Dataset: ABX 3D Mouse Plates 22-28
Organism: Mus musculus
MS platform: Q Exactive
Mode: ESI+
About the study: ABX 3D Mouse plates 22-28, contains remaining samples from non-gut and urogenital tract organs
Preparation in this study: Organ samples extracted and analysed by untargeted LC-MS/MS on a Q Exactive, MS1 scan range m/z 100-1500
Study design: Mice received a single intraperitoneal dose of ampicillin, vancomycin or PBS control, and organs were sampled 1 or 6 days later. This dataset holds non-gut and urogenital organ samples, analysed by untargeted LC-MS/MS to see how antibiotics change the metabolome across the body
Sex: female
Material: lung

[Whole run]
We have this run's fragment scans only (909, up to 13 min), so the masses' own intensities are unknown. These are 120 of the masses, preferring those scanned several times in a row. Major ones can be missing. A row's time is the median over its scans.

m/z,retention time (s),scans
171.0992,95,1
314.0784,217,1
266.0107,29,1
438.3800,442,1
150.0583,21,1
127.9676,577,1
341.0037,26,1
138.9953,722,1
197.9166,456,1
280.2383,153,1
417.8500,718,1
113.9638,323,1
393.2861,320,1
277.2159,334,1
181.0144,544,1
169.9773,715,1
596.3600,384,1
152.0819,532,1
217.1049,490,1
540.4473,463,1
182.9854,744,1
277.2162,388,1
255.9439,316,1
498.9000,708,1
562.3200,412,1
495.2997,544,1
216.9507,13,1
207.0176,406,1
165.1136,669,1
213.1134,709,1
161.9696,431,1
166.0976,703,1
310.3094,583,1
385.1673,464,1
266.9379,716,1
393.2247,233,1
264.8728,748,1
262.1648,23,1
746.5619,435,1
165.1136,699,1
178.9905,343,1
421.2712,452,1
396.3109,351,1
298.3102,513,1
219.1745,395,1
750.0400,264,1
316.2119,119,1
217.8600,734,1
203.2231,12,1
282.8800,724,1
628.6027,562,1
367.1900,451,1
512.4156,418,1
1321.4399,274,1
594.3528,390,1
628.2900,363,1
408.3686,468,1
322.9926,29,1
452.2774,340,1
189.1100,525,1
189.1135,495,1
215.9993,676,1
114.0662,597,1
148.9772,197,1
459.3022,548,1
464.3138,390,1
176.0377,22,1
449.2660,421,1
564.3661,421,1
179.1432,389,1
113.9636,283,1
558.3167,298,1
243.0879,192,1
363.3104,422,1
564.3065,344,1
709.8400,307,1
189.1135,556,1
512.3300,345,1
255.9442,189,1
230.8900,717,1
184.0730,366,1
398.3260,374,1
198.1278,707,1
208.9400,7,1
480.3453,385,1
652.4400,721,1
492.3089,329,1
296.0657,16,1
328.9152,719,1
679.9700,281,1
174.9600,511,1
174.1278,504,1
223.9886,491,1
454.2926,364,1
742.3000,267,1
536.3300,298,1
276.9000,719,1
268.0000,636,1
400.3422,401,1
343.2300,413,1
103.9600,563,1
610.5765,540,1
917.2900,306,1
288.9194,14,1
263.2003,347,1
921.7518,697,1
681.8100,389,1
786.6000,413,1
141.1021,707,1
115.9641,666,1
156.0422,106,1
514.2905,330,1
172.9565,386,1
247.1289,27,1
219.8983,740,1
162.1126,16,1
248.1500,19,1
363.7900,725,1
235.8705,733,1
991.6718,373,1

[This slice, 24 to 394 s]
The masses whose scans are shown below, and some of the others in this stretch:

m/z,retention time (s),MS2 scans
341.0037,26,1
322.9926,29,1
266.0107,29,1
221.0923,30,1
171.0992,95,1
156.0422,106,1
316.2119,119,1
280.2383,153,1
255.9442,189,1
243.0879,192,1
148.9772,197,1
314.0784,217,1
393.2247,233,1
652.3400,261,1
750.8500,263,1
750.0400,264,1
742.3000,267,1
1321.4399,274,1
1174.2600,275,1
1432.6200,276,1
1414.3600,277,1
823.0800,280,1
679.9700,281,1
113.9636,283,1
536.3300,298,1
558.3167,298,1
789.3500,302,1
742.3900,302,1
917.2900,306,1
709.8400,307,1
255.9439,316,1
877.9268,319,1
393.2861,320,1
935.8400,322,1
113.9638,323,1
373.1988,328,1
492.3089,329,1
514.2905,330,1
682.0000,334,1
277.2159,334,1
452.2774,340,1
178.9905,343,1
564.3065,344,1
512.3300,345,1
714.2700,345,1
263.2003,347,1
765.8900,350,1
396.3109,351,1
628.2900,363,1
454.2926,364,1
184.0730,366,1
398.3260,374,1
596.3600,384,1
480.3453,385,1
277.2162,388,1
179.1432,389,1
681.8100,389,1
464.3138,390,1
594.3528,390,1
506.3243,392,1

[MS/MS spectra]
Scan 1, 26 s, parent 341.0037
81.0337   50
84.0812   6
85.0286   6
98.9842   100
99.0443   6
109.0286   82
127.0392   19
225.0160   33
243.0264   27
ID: Ion C6H15O12P2+, likely [M+H]+ of C6H14O12P2; structure open.
Ranked candidates for C6H14O12P2 [M+H]+:
16% 1,6-di-O-phosphono-fructose, O=C(COP(=O)(O)O)C(O)C(O)C(O)COP(=O)(O)O
14% Fosfructose, O=P(O)(O)OCC1OC(O)(COP(=O)(O)O)C(O)C1O
9% 1D-Myo-inositol 1,3-bisphosphate, O=P(O)(O)OC1C(O)C(O)C(O)C(OP(=O)(O)O)C1O
7% Glucose-1,6-diphosphate, O=P(O)(O)OCC1OC(OP(=O)(O)O)C(O)C(O)C1O
4% O=P(O)(O)OCC1OC(O)C(OP(=O)(O)O)C(O)C1O (in silico)
50% not listed
Peak formulas, by exact mass:
m/z 81.0337 C5H5O+
m/z 85.0286 C4H5O2+
m/z 98.9842 H4O4P+
m/z 99.0443 C5H7O2+
m/z 109.0286 C6H5O2+
m/z 127.0392 C6H7O3+
m/z 243.0264 C6H12O8P+ (H3PO4 lost)

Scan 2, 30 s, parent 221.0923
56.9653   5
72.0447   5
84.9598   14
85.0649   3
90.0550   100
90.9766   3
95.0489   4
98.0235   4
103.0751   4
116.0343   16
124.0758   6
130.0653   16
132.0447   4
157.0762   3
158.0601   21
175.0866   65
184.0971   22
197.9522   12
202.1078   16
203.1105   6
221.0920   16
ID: Tentative composition C11H13N2O3+.
Ranked candidates for C11H12N2O3 [M+H]+:
14% Oxindolylalanine, NC(CC1C(=O)Nc2ccccc21)C(=O)O
86% not listed
Peak formulas, by exact mass:
m/z 72.0447 C3H6NO+
m/z 90.0550 C3H8NO2+
m/z 98.0235 C4H4NO2+
m/z 116.0343 C4H6NO3+
m/z 124.0758 C7H10NO+ (C4H3NO2 lost)
m/z 130.0653 C9H8N+ (C2H5NO3 lost)
m/z 132.0447 C8H6NO+ (C3H7NO2 lost)
m/z 158.0601 C10H8NO+ (CH5NO2 lost)
m/z 175.0866 C10H11N2O+ (CH2O2 lost)
m/z 221.0920 C11H13N2O3+ precursor

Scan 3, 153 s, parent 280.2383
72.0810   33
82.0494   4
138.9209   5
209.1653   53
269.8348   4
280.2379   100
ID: Ion C16H30N3O+, likely [M+H]+ of C16H29N3O; structure open.
Peak formulas, by exact mass:
m/z 72.0810 C4H10N+
m/z 209.1653 C12H21N2O+ (C4H9N lost)
m/z 280.2379 C16H30N3O+ precursor

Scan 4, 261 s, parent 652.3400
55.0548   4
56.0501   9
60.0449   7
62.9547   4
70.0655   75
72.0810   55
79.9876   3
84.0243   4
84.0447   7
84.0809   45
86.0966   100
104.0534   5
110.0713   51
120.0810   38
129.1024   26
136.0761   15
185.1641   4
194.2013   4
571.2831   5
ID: Formula C37H42FN7O3 ([M+H]+), rings plus double bonds: 20. No structure assigned.
Peak formulas, by exact mass:
m/z 56.0501 C3H6N+
m/z 60.0449 C2H6NO+
m/z 70.0655 C4H8N+
m/z 72.0810 C4H10N+
m/z 84.0447 C4H6NO+
m/z 84.0809 C5H10N+
m/z 86.0966 C5H12N+
m/z 110.0713 C5H8N3+
m/z 120.0810 C8H10N+
m/z 129.1024 C6H13N2O+
m/z 185.1641 C10H21N2O+

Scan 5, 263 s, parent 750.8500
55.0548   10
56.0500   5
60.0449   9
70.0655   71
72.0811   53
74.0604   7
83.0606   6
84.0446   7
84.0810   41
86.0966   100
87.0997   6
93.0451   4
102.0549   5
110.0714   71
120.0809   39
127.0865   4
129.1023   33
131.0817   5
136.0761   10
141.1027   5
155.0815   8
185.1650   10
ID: By mass alone: 155.0815 C7H11N2O2+, 136.0761 C8H10NO+, 131.0817 C5H11N2O2+, 129.1023 C6H13N2O+, 120.0809 C8H10N+, 110.0714 C5H8N3+, 86.0966 C5H12N+, 84.0810 C5H10N+, 84.0446 C4H6NO+, 83.0606 C4H7N2+, 74.0604 C3H8NO+, 72.0811 C4H10N+, 70.0655 C4H8N+, 60.0449 C2H6NO+, 55.0548 C4H7+. No confident formula. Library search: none.

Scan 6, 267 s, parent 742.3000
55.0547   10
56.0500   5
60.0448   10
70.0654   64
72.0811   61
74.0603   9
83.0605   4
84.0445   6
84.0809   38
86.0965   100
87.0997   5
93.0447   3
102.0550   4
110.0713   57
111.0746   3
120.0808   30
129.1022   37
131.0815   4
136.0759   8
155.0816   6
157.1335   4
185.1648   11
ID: By mass alone: 155.0816 C7H11N2O2+, 136.0759 C8H10NO+, 129.1022 C6H13N2O+, 120.0808 C8H10N+, 110.0713 C5H8N3+, 86.0965 C5H12N+, 84.0809 C5H10N+, 84.0445 C4H6NO+, 74.0603 C3H8NO+, 72.0811 C4H10N+, 70.0654 C4H8N+, 60.0448 C2H6NO+, 55.0547 C4H7+. Ranked ion formulas (unconfirmed): C28H48N5O18+, score 0.43. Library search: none.

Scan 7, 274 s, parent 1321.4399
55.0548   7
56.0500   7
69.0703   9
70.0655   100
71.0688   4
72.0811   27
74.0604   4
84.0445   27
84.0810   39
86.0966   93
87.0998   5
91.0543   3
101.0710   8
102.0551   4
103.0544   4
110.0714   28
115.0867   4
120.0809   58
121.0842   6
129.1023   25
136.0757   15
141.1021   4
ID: By mass alone: 136.0757 C8H10NO+, 129.1023 C6H13N2O+, 120.0809 C8H10N+, 110.0714 C5H8N3+, 101.0710 C4H9N2O+, 86.0966 C5H12N+, 84.0810 C5H10N+, 84.0445 C4H6NO+, 72.0811 C4H10N+, 70.0655 C4H8N+, 69.0703 C5H9+, 56.0500 C3H6N+, 55.0548 C4H7+. No confident formula. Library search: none.

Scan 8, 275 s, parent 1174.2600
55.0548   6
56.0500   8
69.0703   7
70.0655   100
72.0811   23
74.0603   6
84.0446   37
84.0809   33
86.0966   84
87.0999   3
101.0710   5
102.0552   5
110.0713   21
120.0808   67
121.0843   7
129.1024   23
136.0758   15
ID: By mass alone: 136.0758 C8H10NO+, 129.1024 C6H13N2O+, 120.0808 C8H10N+, 110.0713 C5H8N3+, 102.0552 C4H8NO2+, 101.0710 C4H9N2O+, 86.0966 C5H12N+, 84.0809 C5H10N+, 84.0446 C4H6NO+, 74.0603 C3H8NO+, 72.0811 C4H10N+, 70.0655 C4H8N+, 69.0703 C5H9+, 56.0500 C3H6N+, 55.0548 C4H7+. No confident formula. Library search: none.

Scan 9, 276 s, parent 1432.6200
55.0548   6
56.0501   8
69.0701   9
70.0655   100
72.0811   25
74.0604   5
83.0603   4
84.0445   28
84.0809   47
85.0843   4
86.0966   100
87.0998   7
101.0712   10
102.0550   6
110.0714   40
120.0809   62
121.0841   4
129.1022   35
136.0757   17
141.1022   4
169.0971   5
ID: By mass alone: 169.0971 C8H13N2O2+, 136.0757 C8H10NO+, 129.1022 C6H13N2O+, 120.0809 C8H10N+, 110.0714 C5H8N3+, 102.0550 C4H8NO2+, 101.0712 C4H9N2O+, 86.0966 C5H12N+, 84.0809 C5H10N+, 84.0445 C4H6NO+, 74.0604 C3H8NO+, 72.0811 C4H10N+, 70.0655 C4H8N+, 69.0701 C5H9+, 56.0501 C3H6N+, 55.0548 C4H7+. No confident formula. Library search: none.

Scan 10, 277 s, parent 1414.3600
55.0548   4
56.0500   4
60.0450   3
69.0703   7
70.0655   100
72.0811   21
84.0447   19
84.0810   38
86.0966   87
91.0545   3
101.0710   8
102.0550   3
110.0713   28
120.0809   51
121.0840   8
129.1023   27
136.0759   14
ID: By mass alone: 136.0759 C8H10NO+, 129.1023 C6H13N2O+, 120.0809 C8H10N+, 110.0713 C5H8N3+, 101.0710 C4H9N2O+, 86.0966 C5H12N+, 84.0810 C5H10N+, 84.0447 C4H6NO+, 72.0811 C4H10N+, 70.0655 C4H8N+, 69.0703 C5H9+. No confident formula. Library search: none.

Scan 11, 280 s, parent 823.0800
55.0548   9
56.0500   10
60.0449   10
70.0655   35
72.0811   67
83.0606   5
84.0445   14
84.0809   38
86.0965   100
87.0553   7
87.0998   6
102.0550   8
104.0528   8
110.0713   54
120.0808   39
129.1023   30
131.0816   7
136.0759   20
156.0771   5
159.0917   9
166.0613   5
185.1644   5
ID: By mass alone: 159.0917 C10H11N2+, 156.0771 C6H10N3O2+, 136.0759 C8H10NO+, 131.0816 C5H11N2O2+, 129.1023 C6H13N2O+, 120.0808 C8H10N+, 110.0713 C5H8N3+, 102.0550 C4H8NO2+, 87.0553 C3H7N2O+, 86.0965 C5H12N+, 84.0809 C5H10N+, 84.0445 C4H6NO+, 72.0811 C4H10N+, 70.0655 C4H8N+, 60.0449 C2H6NO+, 56.0500 C3H6N+, 55.0548 C4H7+. No confident formula. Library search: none.

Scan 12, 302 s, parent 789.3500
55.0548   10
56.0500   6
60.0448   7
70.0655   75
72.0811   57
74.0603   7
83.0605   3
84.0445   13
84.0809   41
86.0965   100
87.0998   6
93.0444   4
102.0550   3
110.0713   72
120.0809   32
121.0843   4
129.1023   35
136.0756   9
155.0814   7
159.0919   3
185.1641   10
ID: By mass alone: 155.0814 C7H11N2O2+, 136.0756 C8H10NO+, 129.1023 C6H13N2O+, 120.0809 C8H10N+, 110.0713 C5H8N3+, 86.0965 C5H12N+, 84.0809 C5H10N+, 84.0445 C4H6NO+, 74.0603 C3H8NO+, 72.0811 C4H10N+, 70.0655 C4H8N+, 60.0448 C2H6NO+, 56.0500 C3H6N+, 55.0548 C4H7+. No confident formula. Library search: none.

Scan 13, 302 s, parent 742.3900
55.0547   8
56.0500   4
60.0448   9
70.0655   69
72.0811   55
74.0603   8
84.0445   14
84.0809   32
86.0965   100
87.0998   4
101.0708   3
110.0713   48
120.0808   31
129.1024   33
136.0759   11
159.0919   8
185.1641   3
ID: By mass alone: 159.0919 C10H11N2+, 136.0759 C8H10NO+, 129.1024 C6H13N2O+, 120.0808 C8H10N+, 110.0713 C5H8N3+, 86.0965 C5H12N+, 84.0809 C5H10N+, 84.0445 C4H6NO+, 74.0603 C3H8NO+, 72.0811 C4H10N+, 70.0655 C4H8N+, 60.0448 C2H6NO+, 55.0547 C4H7+. Ranked ion formulas (unconfirmed): C39H56N3O11+, score 0.09. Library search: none.

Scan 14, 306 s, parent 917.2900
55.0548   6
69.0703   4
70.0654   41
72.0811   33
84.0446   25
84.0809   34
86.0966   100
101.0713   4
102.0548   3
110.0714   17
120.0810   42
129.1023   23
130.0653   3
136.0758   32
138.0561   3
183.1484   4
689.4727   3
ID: By mass alone: 136.0758 C8H10NO+, 129.1023 C6H13N2O+, 120.0810 C8H10N+, 110.0714 C5H8N3+, 86.0966 C5H12N+, 84.0809 C5H10N+, 84.0446 C4H6NO+, 72.0811 C4H10N+, 70.0654 C4H8N+, 55.0548 C4H7+. No confident formula. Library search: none.

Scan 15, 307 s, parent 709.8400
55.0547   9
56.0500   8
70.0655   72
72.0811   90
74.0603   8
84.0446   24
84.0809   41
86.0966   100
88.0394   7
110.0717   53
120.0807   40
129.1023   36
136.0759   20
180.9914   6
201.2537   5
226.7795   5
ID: By mass alone: 136.0759 C8H10NO+, 129.1023 C6H13N2O+, 120.0807 C8H10N+, 110.0717 C5H8N3+, 88.0394 C3H6NO2+, 86.0966 C5H12N+, 84.0809 C5H10N+, 84.0446 C4H6NO+, 74.0603 C3H8NO+, 72.0811 C4H10N+, 70.0655 C4H8N+, 56.0500 C3H6N+, 55.0547 C4H7+. No confident formula. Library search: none.

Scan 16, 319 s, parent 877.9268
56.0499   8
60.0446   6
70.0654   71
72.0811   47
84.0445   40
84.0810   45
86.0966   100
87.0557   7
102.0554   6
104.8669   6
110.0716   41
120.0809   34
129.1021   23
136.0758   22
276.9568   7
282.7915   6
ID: By mass alone: 136.0758 C8H10NO+, 129.1021 C6H13N2O+, 120.0809 C8H10N+, 110.0716 C5H8N3+, 102.0554 C4H8NO2+, 87.0557 C3H7N2O+, 86.0966 C5H12N+, 84.0810 C5H10N+, 84.0445 C4H6NO+, 72.0811 C4H10N+, 70.0654 C4H8N+, 60.0446 C2H6NO+, 56.0499 C3H6N+. No confident formula. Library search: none.

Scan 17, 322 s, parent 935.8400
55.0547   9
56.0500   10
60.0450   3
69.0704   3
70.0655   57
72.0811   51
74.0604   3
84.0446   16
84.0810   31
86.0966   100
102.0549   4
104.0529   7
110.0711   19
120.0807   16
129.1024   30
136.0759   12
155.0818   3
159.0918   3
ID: By mass alone: 136.0759 C8H10NO+, 129.1024 C6H13N2O+, 120.0807 C8H10N+, 110.0711 C5H8N3+, 86.0966 C5H12N+, 84.0810 C5H10N+, 84.0446 C4H6NO+, 72.0811 C4H10N+, 70.0655 C4H8N+, 56.0500 C3H6N+, 55.0547 C4H7+. No confident formula. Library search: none.

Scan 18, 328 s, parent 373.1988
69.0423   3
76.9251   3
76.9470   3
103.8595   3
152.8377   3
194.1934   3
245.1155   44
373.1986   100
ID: The ion is C20H30NaO5+.
Ranked candidates for C20H30O5 [M+Na]+:
10% O=C1OC(CO)(COC(=O)C2CCCCC2)CC1=CC1CCCCC1
90% not listed
Peak formulas, by exact mass:
m/z 245.1155 C13H18NaO3+
m/z 373.1986 C20H30NaO5+ precursor

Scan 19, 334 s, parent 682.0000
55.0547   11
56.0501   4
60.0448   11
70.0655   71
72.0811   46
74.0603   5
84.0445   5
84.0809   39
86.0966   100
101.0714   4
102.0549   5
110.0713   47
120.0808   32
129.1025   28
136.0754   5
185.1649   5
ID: By mass alone: 129.1025 C6H13N2O+, 120.0808 C8H10N+, 110.0713 C5H8N3+, 86.0966 C5H12N+, 84.0809 C5H10N+, 84.0445 C4H6NO+, 74.0603 C3H8NO+, 72.0811 C4H10N+, 70.0655 C4H8N+, 60.0448 C2H6NO+, 55.0547 C4H7+. No confident formula. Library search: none.

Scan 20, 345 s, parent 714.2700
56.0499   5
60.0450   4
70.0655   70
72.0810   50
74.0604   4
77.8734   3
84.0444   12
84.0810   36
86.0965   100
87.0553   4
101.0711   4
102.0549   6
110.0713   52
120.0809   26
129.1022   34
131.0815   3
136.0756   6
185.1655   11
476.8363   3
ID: By mass alone: 136.0756 C8H10NO+, 129.1022 C6H13N2O+, 120.0809 C8H10N+, 110.0713 C5H8N3+, 102.0549 C4H8NO2+, 86.0965 C5H12N+, 84.0810 C5H10N+, 84.0444 C4H6NO+, 72.0810 C4H10N+, 70.0655 C4H8N+, 56.0499 C3H6N+. No confident formula. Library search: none.

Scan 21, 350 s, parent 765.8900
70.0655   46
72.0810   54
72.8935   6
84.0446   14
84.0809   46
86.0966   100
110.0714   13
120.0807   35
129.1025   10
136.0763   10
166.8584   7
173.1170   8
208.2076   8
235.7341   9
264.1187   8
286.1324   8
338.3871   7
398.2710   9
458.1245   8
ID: By mass alone: 136.0763 C8H10NO+, 129.1025 C6H13N2O+, 120.0807 C8H10N+, 110.0714 C5H8N3+, 86.0966 C5H12N+, 84.0809 C5H10N+, 84.0446 C4H6NO+, 72.0810 C4H10N+, 70.0655 C4H8N+. No confident formula. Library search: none.

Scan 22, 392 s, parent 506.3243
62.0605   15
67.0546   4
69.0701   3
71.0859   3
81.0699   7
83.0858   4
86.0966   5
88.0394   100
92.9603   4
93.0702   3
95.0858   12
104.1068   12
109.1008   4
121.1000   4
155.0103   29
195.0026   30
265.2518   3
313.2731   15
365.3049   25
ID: Lipid LPE 20:2 (C25H48NO7P, [M+H]+); chains and positions are not fixed.
Peak formulas, by exact mass:
m/z 62.0605 C2H8NO+
m/z 67.0546 C5H7+
m/z 81.0699 C6H9+
m/z 83.0858 C6H11+
m/z 86.0966 C5H12N+
m/z 88.0394 C3H6NO2+
m/z 95.0858 C7H11+
m/z 104.1068 C5H14NO+
m/z 155.0103 C3H8O5P+
m/z 313.2731 C19H37O3+
m/z 365.3049 C23H41O3+

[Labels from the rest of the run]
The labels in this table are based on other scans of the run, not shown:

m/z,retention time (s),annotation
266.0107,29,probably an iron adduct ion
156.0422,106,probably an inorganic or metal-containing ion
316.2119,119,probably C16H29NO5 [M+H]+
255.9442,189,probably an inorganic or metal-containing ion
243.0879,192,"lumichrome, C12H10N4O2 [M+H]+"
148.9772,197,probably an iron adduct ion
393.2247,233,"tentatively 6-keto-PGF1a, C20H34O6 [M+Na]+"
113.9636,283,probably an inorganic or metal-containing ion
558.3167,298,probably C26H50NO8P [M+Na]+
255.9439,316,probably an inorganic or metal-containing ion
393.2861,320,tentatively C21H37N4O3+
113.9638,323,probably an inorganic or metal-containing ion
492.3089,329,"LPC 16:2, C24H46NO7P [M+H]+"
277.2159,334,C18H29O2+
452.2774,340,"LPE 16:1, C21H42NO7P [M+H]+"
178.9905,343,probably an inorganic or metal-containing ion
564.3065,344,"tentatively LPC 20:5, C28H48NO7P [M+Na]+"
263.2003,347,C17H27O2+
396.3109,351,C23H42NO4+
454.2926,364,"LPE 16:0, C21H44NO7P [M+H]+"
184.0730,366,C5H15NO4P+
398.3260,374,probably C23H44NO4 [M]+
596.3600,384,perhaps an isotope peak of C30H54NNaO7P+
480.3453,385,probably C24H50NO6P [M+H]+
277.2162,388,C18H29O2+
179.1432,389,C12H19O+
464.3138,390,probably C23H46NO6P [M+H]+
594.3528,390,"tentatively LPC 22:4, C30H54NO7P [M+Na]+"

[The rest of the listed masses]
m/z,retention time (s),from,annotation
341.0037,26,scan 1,probably C6H14O12P2 [M+H]+
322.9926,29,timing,probably [M+H-H2O]+ of the molecule that gives 341.0037 (C6H14O12P2)
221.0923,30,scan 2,tentatively C11H13N2O3+
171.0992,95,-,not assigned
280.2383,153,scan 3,probably C16H29N3O [M+H]+
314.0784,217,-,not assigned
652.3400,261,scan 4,probably C37H42FN7O3 [M+H]+
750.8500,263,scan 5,not assigned
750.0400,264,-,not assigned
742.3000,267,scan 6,not assigned
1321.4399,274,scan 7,not assigned
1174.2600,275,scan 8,not assigned
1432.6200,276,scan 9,not assigned
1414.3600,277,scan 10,not assigned
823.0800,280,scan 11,not assigned
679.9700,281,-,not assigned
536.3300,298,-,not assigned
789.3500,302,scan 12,not assigned
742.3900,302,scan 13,not assigned
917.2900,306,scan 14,not assigned
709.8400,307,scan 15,not assigned
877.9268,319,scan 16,not assigned
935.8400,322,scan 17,not assigned
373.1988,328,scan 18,C20H30NaO5+
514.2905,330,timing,probably [M+Na]+ of the molecule that gives 492.3089 (LPC 16:2)
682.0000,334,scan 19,not assigned
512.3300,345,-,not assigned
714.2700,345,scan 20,not assigned
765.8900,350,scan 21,not assigned
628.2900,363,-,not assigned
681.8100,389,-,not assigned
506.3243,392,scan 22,"LPE 20:2, C25H48NO7P [M+H]+"

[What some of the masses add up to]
- At 26 s, 2 masses probably come from one molecule, C6H14O12P2: 341.0037 [M+H]+ and 322.9926 [M+H-H2O]+.
- At 329 s, 2 masses probably come from one molecule, LPC 16:2 (C24H46NO7P): 492.3089 [M+H]+ and 514.2905 [M+Na]+.